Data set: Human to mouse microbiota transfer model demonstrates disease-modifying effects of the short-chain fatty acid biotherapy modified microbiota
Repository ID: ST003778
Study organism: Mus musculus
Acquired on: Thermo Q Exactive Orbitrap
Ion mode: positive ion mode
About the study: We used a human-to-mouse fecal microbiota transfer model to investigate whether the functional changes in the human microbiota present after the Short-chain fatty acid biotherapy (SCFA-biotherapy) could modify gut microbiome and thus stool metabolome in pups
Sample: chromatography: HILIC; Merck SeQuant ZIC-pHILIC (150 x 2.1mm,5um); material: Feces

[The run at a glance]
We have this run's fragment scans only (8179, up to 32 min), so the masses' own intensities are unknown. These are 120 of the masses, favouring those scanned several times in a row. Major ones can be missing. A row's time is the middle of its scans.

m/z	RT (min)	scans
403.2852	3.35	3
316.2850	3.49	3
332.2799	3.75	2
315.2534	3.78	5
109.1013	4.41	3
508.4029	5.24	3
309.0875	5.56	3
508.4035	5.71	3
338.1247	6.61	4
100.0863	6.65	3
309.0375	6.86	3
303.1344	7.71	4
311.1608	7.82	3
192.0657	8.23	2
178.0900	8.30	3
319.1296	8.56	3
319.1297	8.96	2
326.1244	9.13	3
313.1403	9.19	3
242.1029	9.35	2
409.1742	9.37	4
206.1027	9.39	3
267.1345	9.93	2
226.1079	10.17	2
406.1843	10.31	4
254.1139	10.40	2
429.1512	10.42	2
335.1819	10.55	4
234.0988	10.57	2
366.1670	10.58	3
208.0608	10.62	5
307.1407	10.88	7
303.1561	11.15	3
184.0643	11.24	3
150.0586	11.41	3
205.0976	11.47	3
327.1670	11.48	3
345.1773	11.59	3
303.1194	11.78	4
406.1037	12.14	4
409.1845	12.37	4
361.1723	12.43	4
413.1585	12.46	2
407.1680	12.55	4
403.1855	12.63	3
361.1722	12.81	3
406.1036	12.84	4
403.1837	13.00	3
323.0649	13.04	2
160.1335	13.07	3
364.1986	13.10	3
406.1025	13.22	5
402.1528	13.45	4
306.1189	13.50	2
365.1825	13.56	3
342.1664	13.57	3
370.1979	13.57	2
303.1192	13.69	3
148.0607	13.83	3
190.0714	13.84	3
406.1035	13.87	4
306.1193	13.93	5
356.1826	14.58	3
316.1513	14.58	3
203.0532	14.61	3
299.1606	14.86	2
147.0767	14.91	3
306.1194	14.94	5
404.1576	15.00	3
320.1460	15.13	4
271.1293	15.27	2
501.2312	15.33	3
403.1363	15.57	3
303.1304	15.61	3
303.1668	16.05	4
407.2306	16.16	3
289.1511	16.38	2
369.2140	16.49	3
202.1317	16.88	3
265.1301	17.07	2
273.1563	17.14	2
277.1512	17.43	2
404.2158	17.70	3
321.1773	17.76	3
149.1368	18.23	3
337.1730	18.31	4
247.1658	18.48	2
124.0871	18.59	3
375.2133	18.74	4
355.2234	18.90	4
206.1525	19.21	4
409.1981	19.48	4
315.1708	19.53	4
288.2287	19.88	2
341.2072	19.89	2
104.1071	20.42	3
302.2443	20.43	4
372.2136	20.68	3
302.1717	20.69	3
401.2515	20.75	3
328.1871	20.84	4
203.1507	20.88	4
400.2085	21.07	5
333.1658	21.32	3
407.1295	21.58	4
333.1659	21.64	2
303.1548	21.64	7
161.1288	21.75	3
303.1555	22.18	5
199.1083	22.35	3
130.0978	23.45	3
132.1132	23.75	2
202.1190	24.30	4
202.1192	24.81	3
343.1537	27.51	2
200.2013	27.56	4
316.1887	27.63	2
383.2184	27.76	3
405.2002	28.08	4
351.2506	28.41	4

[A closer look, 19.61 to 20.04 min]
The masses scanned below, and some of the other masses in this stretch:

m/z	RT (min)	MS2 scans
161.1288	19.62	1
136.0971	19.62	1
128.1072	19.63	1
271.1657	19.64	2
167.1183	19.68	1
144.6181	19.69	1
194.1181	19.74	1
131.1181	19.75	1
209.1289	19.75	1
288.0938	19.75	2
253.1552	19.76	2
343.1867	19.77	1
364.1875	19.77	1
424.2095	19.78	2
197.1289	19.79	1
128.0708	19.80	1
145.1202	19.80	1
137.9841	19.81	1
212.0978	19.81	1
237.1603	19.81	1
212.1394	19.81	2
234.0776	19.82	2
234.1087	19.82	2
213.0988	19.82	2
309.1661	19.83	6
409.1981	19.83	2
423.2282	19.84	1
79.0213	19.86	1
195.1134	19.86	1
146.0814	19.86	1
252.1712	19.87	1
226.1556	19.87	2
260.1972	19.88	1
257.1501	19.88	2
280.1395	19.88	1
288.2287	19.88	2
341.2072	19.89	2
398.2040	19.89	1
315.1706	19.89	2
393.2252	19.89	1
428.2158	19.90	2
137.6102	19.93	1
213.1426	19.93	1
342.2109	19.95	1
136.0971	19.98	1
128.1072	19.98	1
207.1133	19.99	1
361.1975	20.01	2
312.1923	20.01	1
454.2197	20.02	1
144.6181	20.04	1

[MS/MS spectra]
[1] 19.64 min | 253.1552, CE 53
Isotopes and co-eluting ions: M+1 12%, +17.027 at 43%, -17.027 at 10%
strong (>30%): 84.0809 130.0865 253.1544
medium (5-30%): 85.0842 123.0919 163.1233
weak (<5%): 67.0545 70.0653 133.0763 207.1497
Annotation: Likely formula C13H20N2O3 ([M+H]+, ion C13H21N2O3+). Class: Carboxylic acids and derivatives.
Assigned peaks: 67.0545 = C5H7+ | 70.0653 = C4H8N+ | 84.0809 = C5H10N+ | 123.0919 = C7H11N2+ | 130.0865 = C6H12NO2+ | 133.0763 = C8H9N2+ | 163.1233 = C10H15N2+ | 207.1497 = C12H19N2O+ | 253.1544 = C13H21N2O3+ precursor

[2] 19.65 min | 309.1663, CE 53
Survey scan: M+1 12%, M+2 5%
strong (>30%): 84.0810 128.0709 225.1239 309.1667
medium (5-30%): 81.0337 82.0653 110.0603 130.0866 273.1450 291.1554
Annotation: fructosyl-lysine, C12H24N2O7, [M+H]+, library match (level 2). SMILES NC(CCCCNCC(=O)C(O)C(O)C(O)CO)C(=O)O Stereochemistry is not determined. Compound class: Organic acids and derivatives / Carboxylic acids and derivatives.
Assigned peaks: 81.0337 = C5H5O+ | 82.0653 = C5H8N+ | 84.0810 = C5H10N+ | 110.0603 = C6H8NO+ | 128.0709 = C6H10NO2+ | 130.0866 = C6H12NO2+ from *CCCCC(N)C(=O)O | 225.1239 = C11H17N2O3+ | 273.1450 = C12H21N2O5+ | 291.1554 = C12H23N2O6+ | 309.1667 = C12H25N2O7+ precursor

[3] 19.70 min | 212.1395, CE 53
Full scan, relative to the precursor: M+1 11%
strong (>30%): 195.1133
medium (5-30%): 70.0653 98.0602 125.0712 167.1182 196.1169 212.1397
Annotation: Ion formula C10H18N3O2+; adduct and structure open. Class: Carboxylic acids and derivatives.
Assigned peaks: 70.0653 = C4H8N+ | 98.0602 = C5H8NO+ | 125.0712 = C6H9N2O+ | 167.1182 = C9H15N2O+ | 195.1133 = C10H15N2O2+ | 212.1397 = C10H18N3O2+ precursor
Structure candidates, most likely first: O=C1C2CCCN2C(=O)C2CCCN12 as [M+NH4]+, p=0.17 | NCCCC1NC(=O)C2CCCN2C1=O as [M+H]+, p=0.04 | not listed, p=0.79

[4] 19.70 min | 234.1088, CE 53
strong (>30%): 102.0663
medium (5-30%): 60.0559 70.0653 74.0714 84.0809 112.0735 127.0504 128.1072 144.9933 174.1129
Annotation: Best ion formula, uncertain: C8H16N3O5+. The spectrum may be mixed.
Assigned peaks: 70.0653 = C4H8N+ | 84.0809 = C5H10N+ | 102.0663 = C3H8N3O+ | 127.0504 = C5H7N2O2+ | 128.1072 = C7H14NO+

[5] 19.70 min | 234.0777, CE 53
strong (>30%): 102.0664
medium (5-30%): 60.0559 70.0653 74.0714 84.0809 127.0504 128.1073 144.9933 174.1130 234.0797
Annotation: Best ion formula, uncertain: C7H17NNaO4S+. The call may need more than this one scan. The spectrum may be mixed.

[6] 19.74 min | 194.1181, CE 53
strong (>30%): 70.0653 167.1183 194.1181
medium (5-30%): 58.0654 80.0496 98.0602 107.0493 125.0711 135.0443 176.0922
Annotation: Best ion formula, uncertain: C11H16NO2+. The spectrum may be mixed.
Assigned peaks: 58.0654 = C3H8N+ | 70.0653 = C4H8N+ | 80.0496 = C5H6N+ | 98.0602 = C5H8NO+ | 107.0493 = C7H7O+ | 135.0443 = C8H7O2+ | 194.1181 = C11H16NO2+ precursor

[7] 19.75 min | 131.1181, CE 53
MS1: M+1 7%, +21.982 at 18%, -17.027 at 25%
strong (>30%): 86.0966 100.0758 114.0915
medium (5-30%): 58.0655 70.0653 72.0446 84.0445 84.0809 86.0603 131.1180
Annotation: Likely formula C6H14N2O ([M+H]+, ion C6H15N2O+).
Assigned peaks: 58.0655 = C3H8N+ | 70.0653 = C4H8N+ | 72.0446 = C3H6NO+ | 84.0809 = C5H10N+ | 86.0603 = C4H8NO+ | 86.0966 = C5H12N+ | 100.0758 = C5H10NO+ | 114.0915 = C6H12NO+ | 131.1180 = C6H15N2O+ precursor
Structure candidates for C6H14N2O [M+H]+, most likely first: N-acetylputrescine, CC(=O)NCCCCN, p=0.17 | N-(3-aminopropyl)-N-methylacetamide, CC(=O)N(C)CCCN, p=0.05 | not listed, p=0.78

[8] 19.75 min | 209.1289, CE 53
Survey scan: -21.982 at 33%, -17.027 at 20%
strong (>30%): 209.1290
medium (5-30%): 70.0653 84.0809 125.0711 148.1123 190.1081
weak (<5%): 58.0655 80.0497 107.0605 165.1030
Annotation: Best ion formula, uncertain: C11H17N2O2+.
Assigned peaks: 58.0655 = C3H8N+ | 70.0653 = C4H8N+ | 80.0497 = C5H6N+ | 84.0809 = C5H10N+ | 107.0605 = C6H7N2+ | 125.0711 = C6H9N2O+ | 148.1123 = C10H14N+ | 165.1030 = C9H13N2O+ | 209.1290 = C11H17N2O2+ precursor

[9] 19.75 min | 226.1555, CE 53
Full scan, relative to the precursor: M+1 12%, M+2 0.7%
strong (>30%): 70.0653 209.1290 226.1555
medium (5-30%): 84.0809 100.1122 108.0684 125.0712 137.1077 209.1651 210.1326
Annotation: Likely formula C11H19N3O2 ([M+H]+, ion C11H20N3O2+). Class: Carboxylic acids and derivatives.
Assigned peaks: 70.0653 = C4H8N+ | 84.0809 = C5H10N+ | 100.1122 = C6H14N+ | 125.0712 = C6H9N2O+ | 137.1077 = C8H13N2+ | 209.1290 = C11H17N2O2+ | 226.1555 = C11H20N3O2+ precursor

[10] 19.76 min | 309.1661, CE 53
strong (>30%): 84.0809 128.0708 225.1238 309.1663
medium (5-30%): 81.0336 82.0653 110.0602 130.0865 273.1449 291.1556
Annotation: C12H24N2O7, seen as [M+H]+. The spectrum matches fructosyl-lysine, NC(CCCCNCC(=O)C(O)C(O)C(O)CO)C(=O)O (MSI level 2).
Assigned peaks: 81.0336 = C5H5O+ | 82.0653 = C5H8N+ | 84.0809 = C5H10N+ | 110.0602 = C6H8NO+ | 128.0708 = C6H10NO2+ | 130.0865 = C6H12NO2+ from *CCCCC(N)C(=O)O | 225.1238 = C11H17N2O3+ | 273.1449 = C12H21N2O5+ | 291.1556 = C12H23N2O6+ | 309.1663 = C12H25N2O7+ precursor

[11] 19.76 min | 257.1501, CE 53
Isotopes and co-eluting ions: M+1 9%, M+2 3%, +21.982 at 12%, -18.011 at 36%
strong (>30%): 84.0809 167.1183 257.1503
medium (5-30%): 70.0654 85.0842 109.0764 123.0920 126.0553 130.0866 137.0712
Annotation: Formula C12H20N2O4 ([M+H]+), rings plus double bonds: 4. No structure assigned.
Assigned peaks: 70.0654 = C4H8N+ | 84.0809 = C5H10N+ | 109.0764 = C6H9N2+ | 123.0920 = C7H11N2+ | 126.0553 = C6H8NO2+ | 130.0866 = C6H12NO2+ | 137.0712 = C7H9N2O+ | 167.1183 = C9H15N2O+ | 257.1503 = C12H21N2O4+ precursor

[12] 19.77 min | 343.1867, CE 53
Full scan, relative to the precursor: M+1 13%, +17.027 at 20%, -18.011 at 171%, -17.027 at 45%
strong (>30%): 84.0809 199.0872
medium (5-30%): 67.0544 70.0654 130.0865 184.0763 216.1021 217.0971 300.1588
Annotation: Candidate ion formulas, none certain: C16H27N2O6+ 0.71. Under C16H27N2O6+: peaks explained: 216.1021 C13H14NO2+, 184.0763 C12H10NO+, 130.0865 C6H12NO2+, 84.0809 C5H10N+, 70.0654 C4H8N+, 67.0544 C5H7+.

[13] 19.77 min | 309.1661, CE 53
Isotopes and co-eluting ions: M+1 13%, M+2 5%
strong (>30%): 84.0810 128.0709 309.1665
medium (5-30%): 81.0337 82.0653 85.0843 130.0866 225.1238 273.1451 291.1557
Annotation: Formula C12H24N2O7, ion [M+H]+. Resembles fructosyl-lysine (NC(CCCCNCC(=O)C(O)C(O)C(O)CO)C(=O)O) but not peak for peak; possibly an isomer.
Assigned peaks: 81.0337 = C5H5O+ | 82.0653 = C5H8N+ | 84.0810 = C5H10N+ | 128.0709 = C6H10NO2+ | 130.0866 = C6H12NO2+ | 225.1238 = C11H17N2O3+ | 273.1451 = C12H21N2O5+ | 291.1557 = C12H23N2O6+ | 309.1665 = C12H25N2O7+ precursor

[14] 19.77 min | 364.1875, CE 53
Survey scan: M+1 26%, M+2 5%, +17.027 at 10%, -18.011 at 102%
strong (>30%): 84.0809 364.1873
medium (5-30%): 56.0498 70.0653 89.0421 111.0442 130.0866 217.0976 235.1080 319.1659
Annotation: Best ion formula, uncertain: C18H26N3O5+.
Assigned peaks: 56.0498 = C3H6N+ | 70.0653 = C4H8N+ | 84.0809 = C5H10N+ | 111.0442 = C6H7O2+ | 130.0866 = C6H12NO2+ | 217.0976 = C12H13N2O2+ | 235.1080 = C12H15N2O3+ | 319.1659 = C17H23N2O4+ | 364.1873 = C18H26N3O5+ precursor

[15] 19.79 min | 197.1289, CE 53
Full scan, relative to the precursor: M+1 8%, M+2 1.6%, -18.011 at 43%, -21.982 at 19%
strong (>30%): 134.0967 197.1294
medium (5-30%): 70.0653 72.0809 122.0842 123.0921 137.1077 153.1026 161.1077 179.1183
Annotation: Best ion formula, uncertain: C10H17N2O2+.
Assigned peaks: 70.0653 = C4H8N+ | 72.0809 = C4H10N+ | 122.0842 = C7H10N2+• | 123.0921 = C7H11N2+ | 134.0967 = C9H12N+ | 137.1077 = C8H13N2+ | 153.1026 = C8H13N2O+ | 161.1077 = C10H13N2+ | 179.1183 = C10H15N2O+ | 197.1294 = C10H17N2O2+ precursor

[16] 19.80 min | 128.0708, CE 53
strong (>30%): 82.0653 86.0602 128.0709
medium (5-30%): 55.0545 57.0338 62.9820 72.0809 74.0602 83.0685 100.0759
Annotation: Likely formula C6H9NO2 ([M+H]+, ion C6H10NO2+). The spectrum may be mixed.
Assigned peaks: 55.0545 = C4H7+ | 57.0338 = C3H5O+ | 72.0809 = C4H10N+ | 74.0602 = C3H8NO+ | 82.0653 = C5H8N+ | 86.0602 = C4H8NO+ | 100.0759 = C5H10NO+ | 128.0709 = C6H10NO2+ precursor
Structure candidates for C6H9NO2 [M+H]+, most likely first: 2,3,4,5-tetrahydropyridine-2-carboxylic acid, O=C(O)C1CCCC=N1, p=0.07 | 4-methyl-2,3-dihydro-1H-pyrrole-2-carboxylic acid, CC1=CNC(C(=O)O)C1, p=0.04 | not listed, p=0.89

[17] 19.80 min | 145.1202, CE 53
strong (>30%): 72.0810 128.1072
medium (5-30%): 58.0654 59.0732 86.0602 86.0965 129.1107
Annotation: Fragments with one fitting formula: 86.0965 C5H12N+, 86.0602 C4H8NO+, 72.0810 C4H10N+. The spectrum may be mixed.

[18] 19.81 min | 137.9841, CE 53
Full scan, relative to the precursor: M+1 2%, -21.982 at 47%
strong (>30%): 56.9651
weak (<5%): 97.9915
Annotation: Likely inorganic or metal-containing ion.

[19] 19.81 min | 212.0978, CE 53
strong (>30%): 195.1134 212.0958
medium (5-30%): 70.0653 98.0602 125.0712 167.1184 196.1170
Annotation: Fragments with one fitting formula: 167.1184 C9H15N2O+. The spectrum may be mixed.

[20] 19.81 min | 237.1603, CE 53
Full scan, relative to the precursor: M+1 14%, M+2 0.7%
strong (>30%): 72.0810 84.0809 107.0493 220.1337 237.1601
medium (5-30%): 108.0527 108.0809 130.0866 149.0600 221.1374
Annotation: [M+H]+ of C13H20N2O2, probably N-(4-aminobutyl)-3-(4-hydroxyphenyl)propanimidic acid, NCCCCNC(=O)CCc1ccc(O)cc1.
Assigned peaks: 72.0810 = C4H10N+ from *CCCCN | 84.0809 = C5H10N+ | 107.0493 = C7H7O+ hydroxybenzyl | 108.0809 = C7H10N+ | 130.0866 = C6H12NO2+ | 149.0600 = C9H9O2+ from *C(=O)CCc1ccc(O)cc1 | 220.1337 = C13H18NO2+ | 237.1601 = C13H21N2O2+ precursor
Structure candidates for C13H20N2O2 [M+H]+, most likely first: N-(4-aminobutyl)-3-(4-hydroxyphenyl)propanimidic acid, NCCCCNC(=O)CCc1ccc(O)cc1, p=0.70 | not listed, p=0.30

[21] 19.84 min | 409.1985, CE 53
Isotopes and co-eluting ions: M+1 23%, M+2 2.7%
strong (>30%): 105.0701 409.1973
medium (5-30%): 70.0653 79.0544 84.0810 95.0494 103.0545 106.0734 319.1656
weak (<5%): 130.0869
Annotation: Fragments with one fitting formula: 130.0869 C6H12NO2+, 105.0701 C8H9+, 103.0545 C8H7+, 95.0494 C6H7O+, 84.0810 C5H10N+, 79.0544 C6H7+, 70.0653 C4H8N+. Possible markers: 84.0810 (lysine or pipecolate immonium). Candidate ion formulas, none certain: C20H29N2O7+ 0.18.

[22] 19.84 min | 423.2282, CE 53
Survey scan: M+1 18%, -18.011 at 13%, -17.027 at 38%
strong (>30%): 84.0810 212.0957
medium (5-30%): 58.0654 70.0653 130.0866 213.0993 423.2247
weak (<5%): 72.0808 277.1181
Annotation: Fragments with one fitting formula: 130.0866 C6H12NO2+, 84.0810 C5H10N+, 70.0653 C4H8N+, 58.0654 C3H8N+. Possible markers: 84.0810 (lysine or pipecolate immonium).

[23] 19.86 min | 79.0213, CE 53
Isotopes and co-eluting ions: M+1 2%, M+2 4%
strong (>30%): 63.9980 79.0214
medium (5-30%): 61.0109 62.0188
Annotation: Best structure, with high confidence: Dimethyl sulfoxide, C[S+](C)[O-] (C2H6OS, [M+H]+).
Assigned peaks: 61.0109 = C2H5S+ | 79.0214 = C2H7OS+ precursor
Structure candidates for C2H6OS [M+H]+, most likely first: Dimethyl sulfoxide, C[S+](C)[O-], p=0.90 | not listed, p=0.10

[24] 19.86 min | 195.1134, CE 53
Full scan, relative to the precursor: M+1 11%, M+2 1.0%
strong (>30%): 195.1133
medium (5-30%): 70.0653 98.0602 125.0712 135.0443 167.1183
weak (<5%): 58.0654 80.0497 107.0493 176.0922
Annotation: Ion formula C10H15N2O2+; adduct and structure open. Class: Carboxylic acids and derivatives.
Assigned peaks: 58.0654 = C3H8N+ | 70.0653 = C4H8N+ | 80.0497 = C5H6N+ | 98.0602 = C5H8NO+ | 107.0493 = C7H7O+ | 125.0712 = C6H9N2O+ | 135.0443 = C8H7O2+ | 167.1183 = C9H15N2O+ | 195.1133 = C10H15N2O2+ precursor
Structure candidates for C10H14N2O2 [M+H]+, most likely first: O=C1C2CCCN2C(=O)C2CCCN12, p=0.46 | C=CCC1NC(=O)C2CCCN2C1=O, p=0.09 | 3,6-bis(prop-2-enyl)piperazine-2,5-dione, C=CCC1NC(=O)C(CC=C)NC1=O, p=0.03 | not listed, p=0.42

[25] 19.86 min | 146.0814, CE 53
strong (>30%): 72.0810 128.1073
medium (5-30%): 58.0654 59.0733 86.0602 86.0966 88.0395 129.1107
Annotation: Ion formula C6H12NO3+; adduct and structure open. The spectrum may be mixed.
Assigned peaks: 58.0654 = C3H8N+ | 72.0810 = C4H10N+ | 86.0602 = C4H8NO+ | 88.0395 = C3H6NO2+

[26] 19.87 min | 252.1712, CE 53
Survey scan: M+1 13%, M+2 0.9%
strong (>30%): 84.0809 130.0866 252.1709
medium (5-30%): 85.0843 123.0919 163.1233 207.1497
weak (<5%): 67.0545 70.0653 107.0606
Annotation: Likely formula C13H22N3O2 ([M]+, ion C13H22N3O2+).
Assigned peaks: 67.0545 = C5H7+ | 70.0653 = C4H8N+ | 84.0809 = C5H10N+ | 107.0606 = C6H7N2+ | 123.0919 = C7H11N2+ | 130.0866 = C6H12NO2+ | 163.1233 = C10H15N2+ | 207.1497 = C12H19N2O+ | 252.1709 = C13H22N3O2+ precursor
Structure candidates for C13H22N3O2 [M]+, most likely first: CN(C)c1cc[n+](CCCCC(N)C(=O)O)cc1 (in silico), p=0.20 | not listed, p=0.80

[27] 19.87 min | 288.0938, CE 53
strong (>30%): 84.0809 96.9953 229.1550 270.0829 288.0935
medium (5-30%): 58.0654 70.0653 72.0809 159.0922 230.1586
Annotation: Losses from the precursor: H2O to 270.0829. Fragments with one fitting formula: 159.0922 C10H11N2+, 84.0809 C5H10N+, 72.0809 C4H10N+, 70.0653 C4H8N+, 58.0654 C3H8N+. Possible markers: 84.0809 (lysine or pipecolate immonium). The spectrum may be mixed.

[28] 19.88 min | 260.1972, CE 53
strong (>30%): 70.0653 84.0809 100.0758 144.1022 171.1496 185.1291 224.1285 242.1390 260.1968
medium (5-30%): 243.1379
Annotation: Fragments with one fitting formula: 171.1496 C9H19N2O+, 144.1022 C7H14NO2+, 100.0758 C5H10NO+, 84.0809 C5H10N+, 70.0653 C4H8N+. Possible markers: 84.0809 (lysine or pipecolate immonium), 70.0653 (proline immonium). Candidate ion formulas, none certain: C12H26N3O3+ 0.46. The spectrum may be mixed.

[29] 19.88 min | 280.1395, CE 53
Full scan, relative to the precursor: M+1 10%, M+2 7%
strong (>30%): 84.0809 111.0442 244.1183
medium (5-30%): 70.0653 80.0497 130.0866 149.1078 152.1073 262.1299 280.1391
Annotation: Likely formula C11H21NO7 ([M+H]+, ion C11H22NO7+).
Assigned peaks: 70.0653 = C4H8N+ | 80.0497 = C5H6N+ | 84.0809 = C5H10N+ | 111.0442 = C6H7O2+ | 130.0866 = C6H12NO2+ | 152.1073 = C9H14NO+ | 244.1183 = C11H18NO5+ | 262.1299 = C11H20NO6+ | 280.1391 = C11H22NO7+ precursor

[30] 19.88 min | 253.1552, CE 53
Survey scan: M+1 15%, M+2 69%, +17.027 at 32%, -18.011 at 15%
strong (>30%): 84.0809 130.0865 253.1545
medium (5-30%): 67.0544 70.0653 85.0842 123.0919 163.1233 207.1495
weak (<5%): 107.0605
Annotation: Likely formula C13H20N2O3 ([M+H]+, ion C13H21N2O3+). Class: Carboxylic acids and derivatives.
Assigned peaks: 67.0544 = C5H7+ | 70.0653 = C4H8N+ | 84.0809 = C5H10N+ | 107.0605 = C6H7N2+ | 123.0919 = C7H11N2+ | 130.0865 = C6H12NO2+ | 163.1233 = C10H15N2+ | 207.1495 = C12H19N2O+ | 253.1545 = C13H21N2O3+ precursor

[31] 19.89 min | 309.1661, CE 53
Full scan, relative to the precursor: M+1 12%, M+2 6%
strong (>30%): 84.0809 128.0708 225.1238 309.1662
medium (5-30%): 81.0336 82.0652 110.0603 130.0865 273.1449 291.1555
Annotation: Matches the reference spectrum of fructosyl-lysine. Formula C12H24N2O7, ion [M+H]+, structure NC(CCCCNCC(=O)C(O)C(O)C(O)CO)C(=O)O. Stereochemistry is not determined. Belongs to Organic acids and derivatives > Carboxylic acids and derivatives.
Assigned peaks: 81.0336 = C5H5O+ | 82.0652 = C5H8N+ | 84.0809 = C5H10N+ | 110.0603 = C6H8NO+ | 128.0708 = C6H10NO2+ | 130.0865 = C6H12NO2+ from *CCCCC(N)C(=O)O | 225.1238 = C11H17N2O3+ | 273.1449 = C12H21N2O5+ | 291.1555 = C12H23N2O6+ | 309.1662 = C12H25N2O7+ precursor

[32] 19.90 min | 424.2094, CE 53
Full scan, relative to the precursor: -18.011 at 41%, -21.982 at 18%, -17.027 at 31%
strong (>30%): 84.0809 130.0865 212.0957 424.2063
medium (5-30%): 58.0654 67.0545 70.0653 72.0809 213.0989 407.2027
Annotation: Fragments with one fitting formula: 130.0865 C6H12NO2+, 84.0809 C5H10N+, 72.0809 C4H10N+, 70.0653 C4H8N+, 67.0545 C5H7+, 58.0654 C3H8N+. Possible markers: 84.0809 (lysine or pipecolate immonium).

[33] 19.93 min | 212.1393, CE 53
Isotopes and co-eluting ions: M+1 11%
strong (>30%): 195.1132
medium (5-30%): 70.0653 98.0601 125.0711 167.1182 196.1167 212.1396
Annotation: Ion formula C10H18N3O2+; adduct and structure open.
Assigned peaks: 70.0653 = C4H8N+ | 98.0601 = C5H8NO+ | 125.0711 = C6H9N2O+ | 167.1182 = C9H15N2O+ | 195.1132 = C10H15N2O2+ | 212.1396 = C10H18N3O2+ precursor
Structure candidates, most likely first: O=C1C2CCCN2C(=O)C2CCCN12 as [M+NH4]+, p=0.17 | NCCCC1NC(=O)C2CCCN2C1=O as [M+H]+, p=0.04 | not listed, p=0.79

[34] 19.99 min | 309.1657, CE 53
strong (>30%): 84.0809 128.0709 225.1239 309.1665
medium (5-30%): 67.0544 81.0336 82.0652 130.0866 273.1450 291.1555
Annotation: C12H24N2O7, seen as [M+H]+. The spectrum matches fructosyl-lysine, C(=O)(O)C(N)CCCCNCC(=O)C(O)C(O)C(O)CO (MSI level 2). Stereochemistry is not determined. Belongs to Organic acids and derivatives > Carboxylic acids and derivatives.
Assigned peaks: 81.0336 = C5H5O+ | 82.0652 = C5H8N+ | 84.0809 = C5H10N+ | 128.0709 = C6H10NO2+ | 130.0866 = C6H12NO2+ from *CCCCC(N)C(=O)O | 225.1239 = C11H17N2O3+ | 273.1450 = C12H21N2O5+ | 291.1555 = C12H23N2O6+ | 309.1665 = C12H25N2O7+ precursor

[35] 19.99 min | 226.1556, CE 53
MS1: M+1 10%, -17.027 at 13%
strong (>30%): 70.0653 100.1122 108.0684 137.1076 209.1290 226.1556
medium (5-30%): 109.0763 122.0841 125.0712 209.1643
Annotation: Best ion formula, uncertain: C11H20N3O2+.
Assigned peaks: 70.0653 = C4H8N+ | 100.1122 = C6H14N+ | 108.0684 = C6H8N2+• | 109.0763 = C6H9N2+ | 122.0841 = C7H10N2+• | 125.0712 = C6H9N2O+ | 137.1076 = C8H13N2+ | 209.1290 = C11H17N2O2+ | 226.1556 = C11H20N3O2+ precursor

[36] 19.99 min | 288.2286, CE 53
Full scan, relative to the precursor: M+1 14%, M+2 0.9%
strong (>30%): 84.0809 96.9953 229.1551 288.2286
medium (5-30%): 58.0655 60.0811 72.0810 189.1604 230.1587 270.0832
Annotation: Best ion formula, uncertain: C14H30N3O3+.
Assigned peaks: 58.0655 = C3H8N+ | 60.0811 = C3H10N+ | 72.0810 = C4H10N+ | 84.0809 = C5H10N+ | 189.1604 = C9H21N2O2+ | 229.1551 = C11H21N2O3+ | 288.2286 = C14H30N3O3+ precursor

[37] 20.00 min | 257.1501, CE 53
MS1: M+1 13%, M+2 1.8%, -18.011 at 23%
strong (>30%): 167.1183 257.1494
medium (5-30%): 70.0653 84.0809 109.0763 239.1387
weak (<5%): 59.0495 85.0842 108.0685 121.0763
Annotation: C12H21N2O4+ fits the precursor's mass; [M+H]+ of C12H20N2O4. Structure not assigned.
Assigned peaks: 59.0495 = C3H7O+ | 70.0653 = C4H8N+ | 84.0809 = C5H10N+ | 108.0685 = C6H8N2+• | 109.0763 = C6H9N2+ | 121.0763 = C7H9N2+ | 167.1183 = C9H15N2O+ | 239.1387 = C12H19N2O3+ | 257.1494 = C12H21N2O4+ precursor

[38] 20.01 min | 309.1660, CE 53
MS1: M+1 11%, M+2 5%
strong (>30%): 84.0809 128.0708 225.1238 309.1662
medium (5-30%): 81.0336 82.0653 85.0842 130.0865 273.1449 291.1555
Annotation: C12H24N2O7, seen as [M+H]+. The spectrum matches fructosyl-lysine, NC(CCCCNCC(=O)C(O)C(O)C(O)CO)C(=O)O (MSI level 2).
Assigned peaks: 81.0336 = C5H5O+ | 82.0653 = C5H8N+ | 84.0809 = C5H10N+ | 128.0708 = C6H10NO2+ | 130.0865 = C6H12NO2+ from *CCCCC(N)C(=O)O | 225.1238 = C11H17N2O3+ | 273.1449 = C12H21N2O5+ | 291.1555 = C12H23N2O6+ | 309.1662 = C12H25N2O7+ precursor

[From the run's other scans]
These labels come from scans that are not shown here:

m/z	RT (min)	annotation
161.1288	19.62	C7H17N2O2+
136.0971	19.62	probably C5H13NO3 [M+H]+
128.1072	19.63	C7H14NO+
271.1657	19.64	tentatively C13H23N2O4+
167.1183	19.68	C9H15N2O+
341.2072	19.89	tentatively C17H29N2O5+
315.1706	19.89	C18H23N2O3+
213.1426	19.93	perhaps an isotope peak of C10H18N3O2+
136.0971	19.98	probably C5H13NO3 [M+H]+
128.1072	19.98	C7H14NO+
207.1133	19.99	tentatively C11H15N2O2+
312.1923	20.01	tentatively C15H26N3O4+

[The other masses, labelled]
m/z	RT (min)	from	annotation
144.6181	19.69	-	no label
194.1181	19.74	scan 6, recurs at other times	tentatively C11H16NO2+ (the spectrum may be mixed) (perhaps background, or a peak's tail)
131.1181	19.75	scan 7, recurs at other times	probably C6H14N2O [M+H]+ (perhaps background, or a peak's tail)
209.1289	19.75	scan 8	tentatively C11H17N2O2+
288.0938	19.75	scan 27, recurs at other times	no label (perhaps background, or a peak's tail)
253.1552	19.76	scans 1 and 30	probably C13H20N2O3 [M+H]+
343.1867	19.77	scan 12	no label
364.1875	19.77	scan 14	tentatively C18H26N3O5+
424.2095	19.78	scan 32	no label
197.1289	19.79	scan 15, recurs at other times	tentatively C10H17N2O2+ (perhaps background, or a peak's tail)
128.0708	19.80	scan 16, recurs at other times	probably C6H9NO2 [M+H]+ (the spectrum may be mixed) (perhaps background, or a peak's tail)
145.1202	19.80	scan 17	no label
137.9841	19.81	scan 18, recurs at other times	probably an inorganic or metal-containing ion (perhaps background, or a peak's tail)
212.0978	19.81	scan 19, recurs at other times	no label (perhaps background, or a peak's tail)
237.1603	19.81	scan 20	likely N-(4-aminobutyl)-3-(4-hydroxyphenyl)propanimidic acid, C13H20N2O2 [M+H]+
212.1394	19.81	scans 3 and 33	C10H18N3O2+
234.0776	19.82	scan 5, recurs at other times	tentatively C7H17NNaO4S+ (the spectrum may be mixed) (perhaps background, or a peak's tail)
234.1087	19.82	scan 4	tentatively C8H16N3O5+ (the spectrum may be mixed)
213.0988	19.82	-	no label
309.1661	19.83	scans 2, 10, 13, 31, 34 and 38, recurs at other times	putatively fructosyl-lysine, C12H24N2O7 [M+H]+ (perhaps background, or a peak's tail)
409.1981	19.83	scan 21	no label
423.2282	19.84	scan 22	no label
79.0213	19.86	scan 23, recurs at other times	Dimethyl sulfoxide, C2H6OS [M+H]+, usually a lab contaminant (perhaps background, or a peak's tail)
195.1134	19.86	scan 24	C10H15N2O2+
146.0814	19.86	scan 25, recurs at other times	C6H12NO3+ (the spectrum may be mixed) (perhaps background, or a peak's tail)
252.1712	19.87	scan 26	probably C13H22N3O2 [M]+
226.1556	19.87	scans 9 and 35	probably C11H19N3O2 [M+H]+
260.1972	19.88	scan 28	no label
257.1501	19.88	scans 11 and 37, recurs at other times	probably C12H20N2O4 [M+H]+ (perhaps background, or a peak's tail)
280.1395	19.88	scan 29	probably C11H21NO7 [M+H]+
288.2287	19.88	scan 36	tentatively C14H30N3O3+
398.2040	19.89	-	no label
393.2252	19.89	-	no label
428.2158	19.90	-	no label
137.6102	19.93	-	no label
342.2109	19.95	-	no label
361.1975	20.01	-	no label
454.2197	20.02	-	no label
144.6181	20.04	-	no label